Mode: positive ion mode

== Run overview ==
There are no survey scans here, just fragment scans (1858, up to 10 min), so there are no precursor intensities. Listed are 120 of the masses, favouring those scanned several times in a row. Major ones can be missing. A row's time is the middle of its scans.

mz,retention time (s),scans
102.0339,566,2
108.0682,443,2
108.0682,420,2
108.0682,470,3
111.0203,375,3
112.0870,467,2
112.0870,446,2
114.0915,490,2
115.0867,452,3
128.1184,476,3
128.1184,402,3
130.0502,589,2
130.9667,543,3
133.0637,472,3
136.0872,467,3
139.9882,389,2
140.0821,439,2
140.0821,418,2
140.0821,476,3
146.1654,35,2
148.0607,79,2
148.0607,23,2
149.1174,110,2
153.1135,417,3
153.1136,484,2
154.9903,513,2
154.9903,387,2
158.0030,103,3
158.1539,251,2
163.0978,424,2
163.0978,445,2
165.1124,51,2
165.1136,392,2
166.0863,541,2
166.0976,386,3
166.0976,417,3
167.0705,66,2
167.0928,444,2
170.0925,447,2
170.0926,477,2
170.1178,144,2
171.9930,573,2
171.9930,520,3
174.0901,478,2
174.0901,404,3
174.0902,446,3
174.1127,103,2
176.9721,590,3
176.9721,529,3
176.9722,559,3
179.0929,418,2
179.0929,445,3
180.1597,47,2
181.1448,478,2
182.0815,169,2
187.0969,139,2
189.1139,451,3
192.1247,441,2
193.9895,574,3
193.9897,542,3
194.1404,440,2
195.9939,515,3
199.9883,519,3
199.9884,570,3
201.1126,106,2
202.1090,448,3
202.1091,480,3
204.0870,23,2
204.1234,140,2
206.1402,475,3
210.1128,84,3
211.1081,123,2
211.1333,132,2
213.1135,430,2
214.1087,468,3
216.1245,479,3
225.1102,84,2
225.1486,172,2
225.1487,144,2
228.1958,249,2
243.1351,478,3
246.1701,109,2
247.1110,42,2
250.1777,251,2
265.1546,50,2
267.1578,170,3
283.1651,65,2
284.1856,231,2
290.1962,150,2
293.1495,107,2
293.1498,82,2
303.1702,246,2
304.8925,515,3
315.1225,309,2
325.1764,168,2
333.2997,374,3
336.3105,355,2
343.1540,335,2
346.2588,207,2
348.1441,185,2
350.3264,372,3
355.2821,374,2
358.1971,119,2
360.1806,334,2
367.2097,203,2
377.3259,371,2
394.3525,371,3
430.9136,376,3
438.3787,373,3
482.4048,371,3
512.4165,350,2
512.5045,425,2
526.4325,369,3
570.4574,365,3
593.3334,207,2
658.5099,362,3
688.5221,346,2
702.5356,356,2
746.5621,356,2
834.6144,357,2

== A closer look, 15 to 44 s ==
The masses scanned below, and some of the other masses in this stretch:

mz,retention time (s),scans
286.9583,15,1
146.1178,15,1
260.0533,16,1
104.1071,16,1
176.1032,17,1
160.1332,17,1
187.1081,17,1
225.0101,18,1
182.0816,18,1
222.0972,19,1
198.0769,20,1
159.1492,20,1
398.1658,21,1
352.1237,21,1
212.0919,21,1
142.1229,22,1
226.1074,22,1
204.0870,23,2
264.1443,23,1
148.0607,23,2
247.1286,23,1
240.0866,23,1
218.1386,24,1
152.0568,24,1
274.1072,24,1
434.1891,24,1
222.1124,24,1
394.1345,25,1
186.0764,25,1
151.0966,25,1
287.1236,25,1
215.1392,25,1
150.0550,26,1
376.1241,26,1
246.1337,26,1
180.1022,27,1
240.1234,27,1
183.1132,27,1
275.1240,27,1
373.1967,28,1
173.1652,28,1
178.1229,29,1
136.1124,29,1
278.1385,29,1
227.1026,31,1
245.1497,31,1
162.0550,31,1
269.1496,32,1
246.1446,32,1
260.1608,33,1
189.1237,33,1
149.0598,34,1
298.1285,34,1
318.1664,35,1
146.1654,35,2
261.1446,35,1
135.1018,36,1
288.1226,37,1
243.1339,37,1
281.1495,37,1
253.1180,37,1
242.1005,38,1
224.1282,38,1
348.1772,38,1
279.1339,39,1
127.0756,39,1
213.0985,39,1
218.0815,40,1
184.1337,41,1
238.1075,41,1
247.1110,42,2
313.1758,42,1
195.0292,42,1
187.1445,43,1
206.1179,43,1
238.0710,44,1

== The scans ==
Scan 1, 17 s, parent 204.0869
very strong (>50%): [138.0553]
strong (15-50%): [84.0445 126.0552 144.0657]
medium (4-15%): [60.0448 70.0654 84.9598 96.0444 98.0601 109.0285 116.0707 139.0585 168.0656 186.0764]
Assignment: Composition C8H14NO5+; not identified further.
Peaks: 60.0448 = C2H6NO+ (C6H8O4 lost) | 70.0654 = C4H8N+ (C4H6O5 lost) | 84.0445 = C4H6NO+ (C4H8O4 lost) | 96.0444 = C5H6NO+ (C3H8O4 lost) | 98.0601 = C5H8NO+ (C3H6O4 lost) | 109.0285 = C6H5O2+ | 116.0707 = C5H10NO2+ (C3H4O3 lost) | 126.0552 = C6H8NO2+ (C2H6O3 lost) | 138.0553 = C7H8NO2+ | 144.0657 = C6H10NO3+ (C2H4O2 lost) | 168.0656 = C8H10NO3+ (2 H2O lost) | 186.0764 = C8H12NO4+ (H2O lost)

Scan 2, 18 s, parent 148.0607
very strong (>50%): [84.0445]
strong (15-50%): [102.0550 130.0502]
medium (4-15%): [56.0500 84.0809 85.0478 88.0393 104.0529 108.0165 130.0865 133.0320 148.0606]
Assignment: Level 2: glutamic acid | C5H9NO4 | [M+H]+ | NC(CCC(=O)O)C(=O)O.
Peaks: 56.0500 = C3H6N+ (C2H4O4 lost) | 84.0445 = C4H6NO+ (CH2O2 + H2O lost) | 102.0550 = C4H8NO2+ (CH2O2 lost) | 130.0502 = C5H8NO3+ (H2O lost) | 148.0606 = C5H10NO4+ (precursor)

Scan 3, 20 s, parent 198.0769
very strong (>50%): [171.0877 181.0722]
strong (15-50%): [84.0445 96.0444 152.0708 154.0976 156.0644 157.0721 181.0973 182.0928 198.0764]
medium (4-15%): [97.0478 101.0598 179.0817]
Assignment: Ion formula probably C9H12NO4+. This scan alone may not settle the call.

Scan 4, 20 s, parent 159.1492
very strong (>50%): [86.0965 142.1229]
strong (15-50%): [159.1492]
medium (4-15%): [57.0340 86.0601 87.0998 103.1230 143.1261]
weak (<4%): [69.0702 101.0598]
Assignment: Putatively C3:0 Cadaverine (C8H18N2O, [M+H]+): CCC(=O)NCCCCCN.
Peaks: 57.0340 = C3H5O+ (C5H14N2 lost) | 69.0702 = C5H9+ (C3H10N2O lost) | 86.0601 = C4H8NO+ (piece *CNC(=O)CC) | 86.0965 = C5H12N+ (piece *CCCCCN) | 103.1230 = C5H15N2+ (piece *NCCCCCN) | 142.1229 = C8H16NO+ (NH3 lost) | 159.1492 = C8H19N2O+ (precursor)

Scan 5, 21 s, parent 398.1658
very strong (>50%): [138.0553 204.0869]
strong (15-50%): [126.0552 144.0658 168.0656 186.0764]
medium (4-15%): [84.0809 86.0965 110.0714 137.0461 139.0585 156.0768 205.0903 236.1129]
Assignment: C15H28NO11+; most likely C15H27NO11 as [M+H]+. No structure assigned.
Peaks: 84.0809 = C5H10N+ | 86.0965 = C5H12N+ | 126.0552 = C6H8NO2+ | 138.0553 = C7H8NO2+ | 144.0658 = C6H10NO3+ | 168.0656 = C8H10NO3+ | 186.0764 = C8H12NO4+ | 204.0869 = C8H14NO5+ (C7H14O6 lost) | 236.1129 = C9H18NO6+ (C6H10O5 lost)
Candidates for C15H27NO11 [M+H]+, with the chance of each: 0.16 COC1OC(CO)C(O)C(OC2OC(CO)C(O)C(O)C2O)C1NC(C)=O | 0.08 beta-Galp-(1->4)-GlcpNAc-OMe, COC1OC(CO)C(OC2OC(CO)C(O)C(O)C2O)C(O)C1NC(C)=O | 0.76 none of these

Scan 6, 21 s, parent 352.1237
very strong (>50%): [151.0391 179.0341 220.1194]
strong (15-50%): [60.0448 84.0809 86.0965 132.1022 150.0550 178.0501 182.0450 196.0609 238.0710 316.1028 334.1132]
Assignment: Tentatively N-Acetyl-9-O-acetylneuraminic acid, CC(=O)NC1C(O)CC(O)(C(=O)O)OC1C(O)C(O)COC(C)=O or a related isomer (C13H21NO10, [M+H]+).
Peaks: 60.0448 = C2H6NO+ | 84.0809 = C5H10N+ | 86.0965 = C5H12N+ | 132.1022 = C6H14NO2+ | 150.0550 = C8H8NO2+ | 151.0391 = C8H7O3+ | 178.0501 = C9H8NO3+ | 179.0341 = C9H7O4+ | 182.0450 = C8H8NO4+ | 238.0710 = C11H12NO5+ | 316.1028 = C13H18NO8+ (2 H2O lost) | 334.1132 = C13H20NO9+ (H2O lost)
Candidates for C13H21NO10 [M+H]+, with the chance of each: 0.38 N-Acetyl-9-O-acetylneuraminic acid, CC(=O)NC1C(O)CC(O)(C(=O)O)OC1C(O)C(O)COC(C)=O | 0.07 7-O-Acetyl-N-acetylneuraminic acid, CC(=O)NC1C(O)CC(O)(C(=O)O)OC1C(OC(C)=O)C(O)CO | 0.04 CC(=O)OCC(O)C(O)C1OC(O)(C(=O)O)CC(O)(C(C)=O)C1N | 0.04 CC(=O)NC1C(OC(C)=O)CC(O)(C(=O)O)OC1C(O)C(O)CO | 0.47 none of these

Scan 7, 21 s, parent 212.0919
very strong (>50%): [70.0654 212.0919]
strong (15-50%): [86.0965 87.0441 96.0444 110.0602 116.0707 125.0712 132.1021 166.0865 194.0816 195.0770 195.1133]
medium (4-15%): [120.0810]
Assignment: C10H14NO4+; most likely C10H13NO4 as [M+H]+. No structure assigned.
Peaks: 70.0654 = C4H8N+ (C6H6O4 lost) | 87.0441 = C4H7O2+ (C6H7NO2 lost) | 96.0444 = C5H6NO+ (C5H8O3 lost) | 110.0602 = C6H8NO+ (C4H6O3 lost) | 116.0707 = C5H10NO2+ (C5H4O2 lost) | 120.0810 = C8H10N+ (C2H4O4 lost) | 166.0865 = C9H12NO2+ (CH2O2 lost) | 194.0816 = C10H12NO3+ (H2O lost) | 212.0919 = C10H14NO4+ (precursor)
Candidates for C10H13NO4 [M+H]+, with the chance of each: 0.12 4-[2-formyl-5-(hydroxymethyl)pyrrol-1-yl]butanoic acid, O=Cc1ccc(CO)n1CCCC(=O)O | 0.88 none of these

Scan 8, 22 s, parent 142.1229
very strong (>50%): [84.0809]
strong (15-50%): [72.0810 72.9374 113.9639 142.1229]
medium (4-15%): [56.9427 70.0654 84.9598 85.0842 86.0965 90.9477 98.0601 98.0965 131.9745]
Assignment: Elutes with scan 4, and the two masses fit one molecule, C8H18N2O, as [M+H]+ there and [M+H-NH3]+ here. The ion is then C8H16NO+.
Peaks: 70.0654 = C4H8N+ (C4H8O lost) | 72.0810 = C4H10N+ (C4H6O lost) | 84.0809 = C5H10N+ (C3H6O lost) | 86.0965 = C5H12N+ (C3H4O lost) | 98.0601 = C5H8NO+ (C3H8 lost) | 98.0965 = C6H12N+ (C2H4O lost) | 142.1229 = C8H16NO+ (precursor)

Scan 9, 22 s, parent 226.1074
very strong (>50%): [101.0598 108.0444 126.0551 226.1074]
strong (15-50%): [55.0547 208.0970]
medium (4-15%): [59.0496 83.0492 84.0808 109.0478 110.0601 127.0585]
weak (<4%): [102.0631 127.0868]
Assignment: C11H16NO4+; most likely C11H15NO4 as [M+H]+. No structure assigned.
Peaks: 55.0547 = C4H7+ (C7H9NO4 lost) | 59.0496 = C3H7O+ (C8H9NO3 lost) | 83.0492 = C5H7O+ (C6H9NO3 lost) | 84.0808 = C5H10N+ (C6H6O4 lost) | 101.0598 = C5H9O2+ (C6H7NO2 lost) | 108.0444 = C6H6NO+ (C5H10O3 lost) | 110.0601 = C6H8NO+ (C5H8O3 lost) | 126.0551 = C6H8NO2+ (C5H8O2 lost) | 208.0970 = C11H14NO3+ (H2O lost) | 226.1074 = C11H16NO4+ (precursor)

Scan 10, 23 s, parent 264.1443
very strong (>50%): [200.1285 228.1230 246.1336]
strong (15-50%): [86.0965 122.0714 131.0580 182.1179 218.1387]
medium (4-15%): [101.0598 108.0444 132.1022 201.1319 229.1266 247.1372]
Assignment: C11H22NO6+; most likely C11H21NO6 as [M+H]+. No structure assigned.
Peaks: 86.0965 = C5H12N+ (C6H10O6 lost) | 101.0598 = C5H9O2+ (C6H13NO4 lost) | 108.0444 = C6H6NO+ | 132.1022 = C6H14NO2+ (C5H8O4 lost) | 182.1179 = C10H16NO2+ | 200.1285 = C10H18NO3+ (CH2O2 + H2O lost) | 218.1387 = C10H20NO4+ (CH2O2 lost) | 228.1230 = C11H18NO4+ (2 H2O lost) | 246.1336 = C11H20NO5+ (H2O lost)
Candidates for C11H21NO6 [M+H]+, with the chance of each: 0.19 CC(C)CC(NCC(=O)C(O)C(O)CO)C(=O)O | 0.06 CC(C)CC(NCC1(O)OCC(O)C1O)C(=O)O (in silico) | 0.75 none of these

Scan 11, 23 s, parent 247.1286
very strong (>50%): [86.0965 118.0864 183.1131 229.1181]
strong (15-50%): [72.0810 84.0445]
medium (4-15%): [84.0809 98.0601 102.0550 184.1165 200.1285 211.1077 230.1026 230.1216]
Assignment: C10H19N2O5+; most likely C10H18N2O5 as [M+H]+. No structure assigned.
Peaks: 72.0810 = C4H10N+ (C6H9NO5 lost) | 84.0445 = C4H6NO+ (C6H13NO4 lost) | 84.0809 = C5H10N+ (C5H9NO5 lost) | 86.0965 = C5H12N+ (C5H7NO5 lost) | 98.0601 = C5H8NO+ (C5H11NO4 lost) | 102.0550 = C4H8NO2+ (C6H11NO3 lost) | 118.0864 = C5H12NO2+ (C5H7NO3 lost) | 183.1131 = C9H15N2O2+ (CH2O2 + H2O lost) | 211.1077 = C10H15N2O3+ (2 H2O lost) | 229.1181 = C10H17N2O4+ (H2O lost) | 230.1026 = C10H16NO5+ (NH3 lost)
Candidates for C10H18N2O5 [M+H]+, with the chance of each: 0.49 H-glu-val-oh, CC(C)C(NC(=O)C(N)CCC(=O)O)C(=O)O | 0.09 gamma-glutamylvaline, CC(C)C(NC(=O)CCC(N)C(=O)O)C(=O)O | 0.42 none of these

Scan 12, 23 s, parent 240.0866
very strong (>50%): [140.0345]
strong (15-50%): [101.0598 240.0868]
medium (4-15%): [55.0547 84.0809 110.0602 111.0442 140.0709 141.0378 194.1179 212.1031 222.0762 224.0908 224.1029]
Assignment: C11H14NO5+; most likely C11H13NO5 as [M+H]+. No structure assigned.
Peaks: 55.0547 = C4H7+ (C7H7NO5 lost) | 84.0809 = C5H10N+ (C6H4O5 lost) | 101.0598 = C5H9O2+ (C6H5NO3 lost) | 110.0602 = C6H8NO+ (C5H6O4 lost) | 111.0442 = C6H7O2+ (C5H7NO3 lost) | 140.0345 = C6H6NO3+ (C5H8O2 lost) | 140.0709 = C7H10NO2+ (C4H4O3 lost) | 222.0762 = C11H12NO4+ (H2O lost) | 240.0868 = C11H14NO5+ (precursor)

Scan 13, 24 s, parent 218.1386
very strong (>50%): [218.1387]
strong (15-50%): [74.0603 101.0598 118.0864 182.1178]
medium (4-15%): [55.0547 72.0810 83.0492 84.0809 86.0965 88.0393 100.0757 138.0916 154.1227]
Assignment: Composition C10H20NO4+; not identified further.
Peaks: 55.0547 = C4H7+ (C6H13NO4 lost) | 72.0810 = C4H10N+ (C6H10O4 lost) | 74.0603 = C3H8NO+ (C7H12O3 lost) | 83.0492 = C5H7O+ (C5H13NO3 lost) | 84.0809 = C5H10N+ (C5H10O4 lost) | 86.0965 = C5H12N+ (C5H8O4 lost) | 88.0393 = C3H6NO2+ (C7H14O2 lost) | 100.0757 = C5H10NO+ (C5H10O3 lost) | 101.0598 = C5H9O2+ (C5H11NO2 lost) | 118.0864 = C5H12NO2+ (C5H8O2 lost) | 138.0916 = C8H12NO+ | 154.1227 = C9H16NO+ (CH2O2 + H2O lost) | 182.1178 = C10H16NO2+ (2 H2O lost) | 218.1387 = C10H20NO4+ (precursor)

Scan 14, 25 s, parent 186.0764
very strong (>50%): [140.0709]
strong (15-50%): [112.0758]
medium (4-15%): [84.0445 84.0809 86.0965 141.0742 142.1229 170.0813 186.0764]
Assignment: Composition C8H12NO4+; not identified further.
Peaks: 84.0445 = C4H6NO+ (C4H6O3 lost) | 84.0809 = C5H10N+ (C3H2O4 lost) | 86.0965 = C5H12N+ (C3O4 lost) | 112.0758 = C6H10NO+ (C2H2O3 lost) | 140.0709 = C7H10NO2+ (CH2O2 lost) | 186.0764 = C8H12NO4+ (precursor)

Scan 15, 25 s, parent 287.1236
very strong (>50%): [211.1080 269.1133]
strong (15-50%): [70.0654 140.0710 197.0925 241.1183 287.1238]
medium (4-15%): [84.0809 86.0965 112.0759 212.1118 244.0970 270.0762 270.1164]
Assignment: C12H19N2O6+; most likely C12H18N2O6 as [M+H]+. No structure assigned.
Peaks: 70.0654 = C4H8N+ | 84.0809 = C5H10N+ | 86.0965 = C5H12N+ | 112.0759 = C6H10NO+ (C6H9NO5 lost) | 140.0710 = C7H10NO2+ (C5H9NO4 lost) | 197.0925 = C9H13N2O3+ (C3H6O3 lost) | 211.1080 = C10H15N2O3+ (C2H4O3 lost) | 241.1183 = C11H17N2O4+ (CH2O2 lost) | 269.1133 = C12H17N2O5+ (H2O lost) | 287.1238 = C12H19N2O6+ (precursor)

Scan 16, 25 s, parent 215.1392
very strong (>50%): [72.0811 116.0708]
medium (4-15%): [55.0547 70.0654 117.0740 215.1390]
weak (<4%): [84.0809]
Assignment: Putatively Valylproline (C10H18N2O3, [M+H]+): CC(C)C(N)C(=O)N1CCCC1C(=O)O.
Peaks: 55.0547 = C4H7+ (C6H12N2O3 lost) | 70.0654 = C4H8N+ pyrrolinium (proline/pyrrolidine immonium) | 72.0811 = C4H10N+ valine immonium | 84.0809 = C5H10N+ (C5H9NO3 lost) | 116.0708 = C5H10NO2+ (piece *N1CCCC1C(=O)O) | 215.1390 = C10H19N2O3+ (precursor)

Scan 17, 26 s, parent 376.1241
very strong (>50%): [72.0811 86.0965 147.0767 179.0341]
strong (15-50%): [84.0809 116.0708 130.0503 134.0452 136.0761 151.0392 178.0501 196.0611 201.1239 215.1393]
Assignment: Ion formula probably C15H22NO10+.
Peaks: 72.0811 = C4H10N+ | 84.0809 = C5H10N+ | 86.0965 = C5H12N+ | 116.0708 = C5H10NO2+ | 130.0503 = C5H8NO3+ | 134.0452 = C4H8NO4+ | 136.0761 = C8H10NO+ | 151.0392 = C8H7O3+ | 178.0501 = C9H8NO3+ (C6H14O7 lost) | 179.0341 = C9H7O4+ (C6H15NO6 lost) | 196.0611 = C9H10NO4+ (C6H12O6 lost)

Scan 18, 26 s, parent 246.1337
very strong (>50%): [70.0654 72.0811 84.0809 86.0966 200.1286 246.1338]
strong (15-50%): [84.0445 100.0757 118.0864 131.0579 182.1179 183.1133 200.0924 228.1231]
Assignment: Appears at about the same time as scan 10, and the two masses fit one molecule, C11H21NO6, as [M+H]+ there and [M+H-H2O]+ here. So this ion is probably C11H20NO5+.
Peaks: 70.0654 = C4H8N+ (C7H12O5 lost) | 72.0811 = C4H10N+ (C7H10O5 lost) | 84.0445 = C4H6NO+ (C7H14O4 lost) | 84.0809 = C5H10N+ (C6H10O5 lost) | 86.0966 = C5H12N+ (C6H8O5 lost) | 100.0757 = C5H10NO+ (C6H10O4 lost) | 118.0864 = C5H12NO2+ (C6H8O3 lost) | 182.1179 = C10H16NO2+ (CH2O2 + H2O lost) | 200.0924 = C9H14NO4+ (C2H6O lost) | 200.1286 = C10H18NO3+ (CH2O2 lost) | 228.1231 = C11H18NO4+ (H2O lost) | 246.1338 = C11H20NO5+ (precursor)

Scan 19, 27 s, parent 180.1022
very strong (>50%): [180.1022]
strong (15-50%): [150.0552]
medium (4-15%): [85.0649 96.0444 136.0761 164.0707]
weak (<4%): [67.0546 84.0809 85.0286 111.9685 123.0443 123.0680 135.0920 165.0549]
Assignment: Composition C10H14NO2+; not identified further.
Peaks: 67.0546 = C5H7+ (C5H7NO2 lost) | 84.0809 = C5H10N+ (C5H4O2 lost) | 85.0286 = C4H5O2+ (C6H9N lost) | 85.0649 = C5H9O+ (C5H5NO lost) | 96.0444 = C5H6NO+ (C5H8O lost) | 123.0443 = C7H7O2+ (C3H7N lost) | 123.0680 = C7H9NO+• | 136.0761 = C8H10NO+ (C2H4O lost) | 150.0552 = C8H8NO2+ (C2H6 lost) | 164.0707 = C9H10NO2+ (CH4 lost) | 180.1022 = C10H14NO2+ (precursor)

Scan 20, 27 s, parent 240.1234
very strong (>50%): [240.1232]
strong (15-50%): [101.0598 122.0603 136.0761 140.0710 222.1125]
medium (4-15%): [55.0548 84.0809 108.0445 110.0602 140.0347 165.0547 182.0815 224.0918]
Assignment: Composition C12H18NO4+; not identified further.
Peaks: 55.0548 = C4H7+ (C8H11NO4 lost) | 84.0809 = C5H10N+ (C7H8O4 lost) | 101.0598 = C5H9O2+ (C7H9NO2 lost) | 108.0445 = C6H6NO+ (C6H12O3 lost) | 110.0602 = C6H8NO+ (C6H10O3 lost) | 122.0603 = C7H8NO+ (C5H10O3 lost) | 136.0761 = C8H10NO+ (C4H8O3 lost) | 140.0347 = C6H6NO3+ (C6H12O lost) | 140.0710 = C7H10NO2+ (C5H8O2 lost) | 165.0547 = C9H9O3+ (C3H9NO lost) | 182.0815 = C9H12NO3+ (C3H6O lost) | 222.1125 = C12H16NO3+ (H2O lost) | 224.0918 = C11H14NO4+ (CH4 lost) | 240.1232 = C12H18NO4+ (precursor)

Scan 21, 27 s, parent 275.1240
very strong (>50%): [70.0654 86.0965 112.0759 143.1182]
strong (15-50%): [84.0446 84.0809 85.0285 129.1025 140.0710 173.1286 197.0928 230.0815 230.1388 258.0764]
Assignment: C11H19N2O6+; most likely C11H18N2O6 as [M+H]+. No structure assigned.
Peaks: 70.0654 = C4H8N+ | 84.0446 = C4H6NO+ (C7H13NO5 lost) | 84.0809 = C5H10N+ (C6H9NO6 lost) | 85.0285 = C4H5O2+ (C7H14N2O4 lost) | 86.0965 = C5H12N+ (C6H7NO6 lost) | 112.0759 = C6H10NO+ (C5H9NO5 lost) | 129.1025 = C6H13N2O+ (C5H6O5 lost) | 140.0710 = C7H10NO2+ (C4H9NO4 lost) | 143.1182 = C7H15N2O+ (C4H4O5 lost) | 173.1286 = C8H17N2O2+ (C3H2O4 lost) | 197.0928 = C9H13N2O3+ (C2H6O3 lost)

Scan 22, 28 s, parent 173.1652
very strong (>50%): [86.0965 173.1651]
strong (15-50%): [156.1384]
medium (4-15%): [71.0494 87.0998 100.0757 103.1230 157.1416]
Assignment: Composition C9H21N2O+; not identified further.
Peaks: 71.0494 = C4H7O+ (C5H14N2 lost) | 86.0965 = C5H12N+ (C4H9NO lost) | 100.0757 = C5H10NO+ (C4H11N lost) | 103.1230 = C5H15N2+ (C4H6O lost) | 156.1384 = C9H18NO+ (NH3 lost) | 173.1651 = C9H21N2O+ (precursor)

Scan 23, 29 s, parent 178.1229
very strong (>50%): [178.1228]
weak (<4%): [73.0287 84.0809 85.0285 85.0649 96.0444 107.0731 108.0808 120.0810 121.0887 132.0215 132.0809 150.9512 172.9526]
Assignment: C11H16NO+; most likely C11H15NO as [M+H]+. No structure assigned.
Peaks: 84.0809 = C5H10N+ (C6H6O lost) | 85.0649 = C5H9O+ (C6H7N lost) | 96.0444 = C5H6NO+ (C6H10 lost) | 107.0731 = C7H9N+• | 108.0808 = C7H10N+ (C4H6O lost) | 120.0810 = C8H10N+ (C3H6O lost) | 121.0887 = C8H11N+• | 132.0809 = C9H10N+ (C2H6O lost) | 178.1228 = C11H16NO+ (precursor)
Candidates for C11H15NO [M+H]+, with the chance of each: 0.13 1-(3-ethyl-6,7-dihydro-5H-pyrrolizin-1-yl)ethanone, CCc1cc(C(C)=O)c2n1CCC2 | 0.10 CC(=O)c1c(C)c(C)n2c1CCC2 | 0.77 none of these

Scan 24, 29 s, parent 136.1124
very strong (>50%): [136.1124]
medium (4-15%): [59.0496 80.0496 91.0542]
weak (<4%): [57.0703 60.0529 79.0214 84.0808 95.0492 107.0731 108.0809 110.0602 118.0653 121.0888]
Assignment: Composition C9H14N+; not identified further. This scan alone may not settle the call.

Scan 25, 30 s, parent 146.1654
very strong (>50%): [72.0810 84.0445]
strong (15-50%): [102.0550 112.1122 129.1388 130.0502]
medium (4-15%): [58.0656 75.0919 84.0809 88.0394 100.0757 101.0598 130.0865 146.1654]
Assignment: C7H19N3, seen as [M+H]+; assigned to spermidine, NCCCCNCCCN. Some main peaks are unassigned, so the spectrum may be mixed.

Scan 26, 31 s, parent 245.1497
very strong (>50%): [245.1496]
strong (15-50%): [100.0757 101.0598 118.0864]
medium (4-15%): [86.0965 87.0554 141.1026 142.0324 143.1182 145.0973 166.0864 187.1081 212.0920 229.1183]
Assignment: Composition C11H21N2O4+; not identified further.
Peaks: 86.0965 = C5H12N+ (C6H9NO4 lost) | 87.0554 = C3H7N2O+ (C8H14O3 lost) | 100.0757 = C5H10NO+ (C6H11NO3 lost) | 101.0598 = C5H9O2+ (C6H12N2O2 lost) | 118.0864 = C5H12NO2+ (C6H9NO2 lost) | 141.1026 = C7H13N2O+ (C4H8O3 lost) | 143.1182 = C7H15N2O+ (C4H6O3 lost) | 145.0973 = C6H13N2O2+ (C5H8O2 lost) | 166.0864 = C9H12NO2+ | 187.1081 = C8H15N2O3+ (C3H6O lost) | 229.1183 = C10H17N2O4+ (CH4 lost) | 245.1496 = C11H21N2O4+ (precursor)

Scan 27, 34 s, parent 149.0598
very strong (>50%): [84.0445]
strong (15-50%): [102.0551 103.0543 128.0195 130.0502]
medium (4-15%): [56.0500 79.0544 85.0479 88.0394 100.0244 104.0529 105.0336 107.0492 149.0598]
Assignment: Composition C9H9O2+; not identified further. This scan alone may not settle the call. Some main peaks are unassigned, so the spectrum may be mixed.

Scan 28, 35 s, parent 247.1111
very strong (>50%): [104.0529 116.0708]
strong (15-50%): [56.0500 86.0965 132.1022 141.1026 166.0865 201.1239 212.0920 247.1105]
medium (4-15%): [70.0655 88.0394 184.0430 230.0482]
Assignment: Likely Methionylproline, CSCCC(N)C(=O)N1CCCC1C(=O)O or a close isomer (C10H18N2O3S, [M+H]+).
Peaks: 56.0500 = C3H6N+ (C7H13NO3S lost) | 70.0655 = C4H8N+ (C6H11NO3S lost) | 86.0965 = C5H12N+ (C5H7NO3S lost) | 88.0394 = C3H6NO2+ (C7H13NOS lost) | 104.0529 = C4H10NS+ (C6H9NO3 lost) | 116.0708 = C5H10NO2+ (C5H9NOS lost) | 132.1022 = C6H14NO2+ (C4H5NOS lost) | 141.1026 = C7H13N2O+ (C3H6O2S lost) | 166.0865 = C9H12NO2+ | 184.0430 = C8H10NO2S+ | 201.1239 = C9H17N2O3+ (CH2S lost) | 247.1105 = C10H19N2O3S+ (precursor)

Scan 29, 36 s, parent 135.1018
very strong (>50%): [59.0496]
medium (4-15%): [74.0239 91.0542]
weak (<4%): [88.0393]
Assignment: C6H15O3+; most likely C6H14O3 as [M+H]+. No structure assigned. Likely class: Organooxygen compounds.
Peaks: 59.0496 = C3H7O+ (C3H8O2 lost)

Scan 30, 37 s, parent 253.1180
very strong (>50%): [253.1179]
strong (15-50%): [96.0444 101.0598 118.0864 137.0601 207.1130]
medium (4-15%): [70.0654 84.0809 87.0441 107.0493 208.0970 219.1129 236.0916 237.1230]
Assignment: C12H17N2O4+; most likely C12H16N2O4 as [M+H]+. No structure assigned.
Peaks: 70.0654 = C4H8N+ (C8H9NO4 lost) | 84.0809 = C5H10N+ (C7H7NO4 lost) | 87.0441 = C4H7O2+ (C8H10N2O2 lost) | 96.0444 = C5H6NO+ (C7H11NO3 lost) | 101.0598 = C5H9O2+ (C7H8N2O2 lost) | 107.0493 = C7H7O+ (C5H10N2O3 lost) | 118.0864 = C5H12NO2+ (C7H5NO2 lost) | 137.0601 = C8H9O2+ (C4H8N2O2 lost) | 207.1130 = C11H15N2O2+ (CH2O2 lost) | 208.0970 = C11H14NO3+ (CH3NO lost) | 236.0916 = C12H14NO4+ (NH3 lost) | 253.1179 = C12H17N2O4+ (precursor)

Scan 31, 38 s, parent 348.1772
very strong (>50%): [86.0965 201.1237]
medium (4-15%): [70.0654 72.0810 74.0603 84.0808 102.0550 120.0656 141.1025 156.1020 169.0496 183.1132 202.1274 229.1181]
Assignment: C14H26N3O7+; most likely C14H25N3O7 as [M+H]+. No structure assigned.
Peaks: 70.0654 = C4H8N+ | 72.0810 = C4H10N+ | 74.0603 = C3H8NO+ | 84.0808 = C5H10N+ | 86.0965 = C5H12N+ | 102.0550 = C4H8NO2+ | 120.0656 = C4H10NO3+ | 141.1025 = C7H13N2O+ | 156.1020 = C8H14NO2+ (C6H12N2O5 lost) | 169.0496 = C8H9O4+ (C6H17N3O3 lost) | 183.1132 = C9H15N2O2+ (C5H11NO5 lost) | 201.1237 = C9H17N2O3+ (C5H9NO4 lost) | 229.1181 = C10H17N2O4+ (C4H9NO3 lost)

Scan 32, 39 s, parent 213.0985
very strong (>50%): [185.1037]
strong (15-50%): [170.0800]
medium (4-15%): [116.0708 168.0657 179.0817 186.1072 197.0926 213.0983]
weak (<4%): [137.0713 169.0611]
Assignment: C8H13N4O3+; most likely C8H12N4O3 as [M+H]+. No structure assigned.
Peaks: 116.0708 = C5H10NO2+ (C3H3N3O lost) | 170.0800 = C6H10N4O2+• | 185.1037 = C7H13N4O2+ (CO lost) | 213.0983 = C8H13N4O3+ (precursor)
Candidates for C8H12N4O3 [M+H]+, with the chance of each: 0.48 CN(C=O)c1c(N)n(C)c(=O)n(C)c1=O | 0.52 none of these

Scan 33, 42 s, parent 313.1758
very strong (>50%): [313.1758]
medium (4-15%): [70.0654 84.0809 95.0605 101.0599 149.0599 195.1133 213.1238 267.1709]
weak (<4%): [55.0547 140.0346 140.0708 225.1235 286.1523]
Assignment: C15H25N2O5+; most likely C15H24N2O5 as [M+H]+. No structure assigned.
Peaks: 55.0547 = C4H7+ | 70.0654 = C4H8N+ | 84.0809 = C5H10N+ | 95.0605 = C5H7N2+ | 101.0599 = C5H9O2+ | 140.0346 = C6H6NO3+ (C9H19NO2 lost) | 140.0708 = C7H10NO2+ (C8H15NO3 lost) | 149.0599 = C9H9O2+ (C6H16N2O3 lost) | 195.1133 = C10H15N2O2+ (C5H10O3 lost) | 213.1238 = C10H17N2O3+ (C5H8O2 lost) | 225.1235 = C11H17N2O3+ (C4H8O2 lost) | 267.1709 = C14H23N2O3+ (CH2O2 lost) | 286.1523 = C13H22N2O5+• | 313.1758 = C15H25N2O5+ (precursor)

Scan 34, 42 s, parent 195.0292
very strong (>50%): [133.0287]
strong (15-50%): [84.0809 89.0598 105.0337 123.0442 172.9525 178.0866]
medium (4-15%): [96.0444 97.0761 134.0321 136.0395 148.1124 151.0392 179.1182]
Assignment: Neutral losses: CO2 to 151.0392. Fragments with one fitting formula: 123.0442 C7H7O2+.

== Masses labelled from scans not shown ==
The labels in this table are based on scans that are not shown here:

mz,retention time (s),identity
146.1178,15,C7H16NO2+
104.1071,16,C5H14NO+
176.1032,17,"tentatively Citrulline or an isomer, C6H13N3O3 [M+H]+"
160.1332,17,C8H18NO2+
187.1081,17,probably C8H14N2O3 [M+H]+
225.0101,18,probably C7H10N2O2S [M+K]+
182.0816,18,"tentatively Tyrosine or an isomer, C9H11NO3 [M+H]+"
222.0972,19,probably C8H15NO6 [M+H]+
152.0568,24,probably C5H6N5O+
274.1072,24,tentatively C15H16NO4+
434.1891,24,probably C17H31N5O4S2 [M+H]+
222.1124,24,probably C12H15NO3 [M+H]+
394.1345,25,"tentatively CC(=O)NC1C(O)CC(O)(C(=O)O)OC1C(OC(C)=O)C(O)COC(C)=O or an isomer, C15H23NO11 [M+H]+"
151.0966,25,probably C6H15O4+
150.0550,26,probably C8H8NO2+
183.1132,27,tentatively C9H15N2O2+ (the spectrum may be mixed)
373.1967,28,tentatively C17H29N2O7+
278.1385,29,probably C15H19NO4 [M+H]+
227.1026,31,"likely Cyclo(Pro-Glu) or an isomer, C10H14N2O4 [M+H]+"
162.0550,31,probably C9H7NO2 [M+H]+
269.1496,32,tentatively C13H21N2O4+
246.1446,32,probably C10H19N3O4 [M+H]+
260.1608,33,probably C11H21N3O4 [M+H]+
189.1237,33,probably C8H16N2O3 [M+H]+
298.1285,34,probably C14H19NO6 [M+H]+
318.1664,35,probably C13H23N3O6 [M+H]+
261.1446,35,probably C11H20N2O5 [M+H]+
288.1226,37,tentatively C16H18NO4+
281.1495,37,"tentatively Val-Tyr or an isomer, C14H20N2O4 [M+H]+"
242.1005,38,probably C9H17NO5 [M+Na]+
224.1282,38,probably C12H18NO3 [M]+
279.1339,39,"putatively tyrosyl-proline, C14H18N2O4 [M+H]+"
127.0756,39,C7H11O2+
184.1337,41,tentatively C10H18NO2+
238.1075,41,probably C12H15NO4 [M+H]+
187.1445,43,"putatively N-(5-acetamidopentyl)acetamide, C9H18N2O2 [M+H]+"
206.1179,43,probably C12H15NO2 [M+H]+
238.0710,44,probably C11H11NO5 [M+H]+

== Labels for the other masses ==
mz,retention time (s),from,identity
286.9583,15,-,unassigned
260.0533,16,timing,probably [M+K]+ of the molecule that gives 222.0972 (C8H15NO6)
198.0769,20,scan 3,tentatively C9H12NO4+
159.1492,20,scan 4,"putatively C3:0 Cadaverine, C8H18N2O [M+H]+"
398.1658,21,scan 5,probably C15H27NO11 [M+H]+
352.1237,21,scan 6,"tentatively N-Acetyl-9-O-acetylneuraminic acid or an isomer, C13H21NO10 [M+H]+"
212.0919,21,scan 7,probably C10H13NO4 [M+H]+
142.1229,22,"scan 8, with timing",probably [M+H-NH3]+ of the molecule that gives 159.1492 (putatively C3:0 Cadaverine)
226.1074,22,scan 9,probably C11H15NO4 [M+H]+
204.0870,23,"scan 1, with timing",probably [M+H-H2O]+ of the molecule that gives 222.0972 (C8H15NO6)
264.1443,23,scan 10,probably C11H21NO6 [M+H]+
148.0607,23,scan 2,"putatively glutamic acid, C5H9NO4 [M+H]+"
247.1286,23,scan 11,probably C10H18N2O5 [M+H]+
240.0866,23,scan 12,probably C11H13NO5 [M+H]+
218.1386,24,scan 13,C10H20NO4+
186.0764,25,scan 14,C8H12NO4+
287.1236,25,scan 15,probably C12H18N2O6 [M+H]+
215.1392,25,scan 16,"putatively Valylproline, C10H18N2O3 [M+H]+"
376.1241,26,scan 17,tentatively C15H22NO10+
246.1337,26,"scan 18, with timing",probably [M+H-H2O]+ of the molecule that gives 264.1443 (C11H21NO6)
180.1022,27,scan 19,C10H14NO2+
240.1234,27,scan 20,C12H18NO4+
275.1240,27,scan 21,probably C11H18N2O6 [M+H]+
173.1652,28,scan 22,C9H21N2O+
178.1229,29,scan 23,probably C11H15NO [M+H]+
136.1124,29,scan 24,probably C9H14N+
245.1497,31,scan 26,C11H21N2O4+
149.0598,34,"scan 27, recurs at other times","probably C9H9O2+ (the spectrum may be mixed) (perhaps background, or a peak's tail)"
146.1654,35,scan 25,"likely spermidine, C7H19N3 [M+H]+ (the spectrum may be mixed)"
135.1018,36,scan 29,probably C6H14O3 [M+H]+
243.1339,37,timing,probably [M+H-NH3]+ of the molecule that gives 260.1608 (C11H21N3O4)
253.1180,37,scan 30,probably C12H16N2O4 [M+H]+
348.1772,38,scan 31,probably C14H25N3O7 [M+H]+
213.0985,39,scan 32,probably C8H12N4O3 [M+H]+
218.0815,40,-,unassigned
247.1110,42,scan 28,"likely Methionylproline or an isomer, C10H18N2O3S [M+H]+"
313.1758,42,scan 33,probably C15H24N2O5 [M+H]+
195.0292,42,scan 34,unassigned

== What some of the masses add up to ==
- At 19 s, 3 masses probably come from one molecule, C8H15NO6: 222.0972 [M+H]+, 260.0533 [M+K]+ and 204.0870 [M+H-H2O]+.
- At 20 s, 2 masses probably come from one molecule, putatively C3:0 Cadaverine (C8H18N2O): 159.1492 [M+H]+ and 142.1229 [M+H-NH3]+.
- At 23 s, 2 masses probably come from one molecule, C11H21NO6: 264.1443 [M+H]+ and 246.1337 [M+H-H2O]+.
- At 33 s, 2 masses probably come from one molecule, C11H21N3O4: 260.1608 [M+H]+ and 243.1339 [M+H-NH3]+.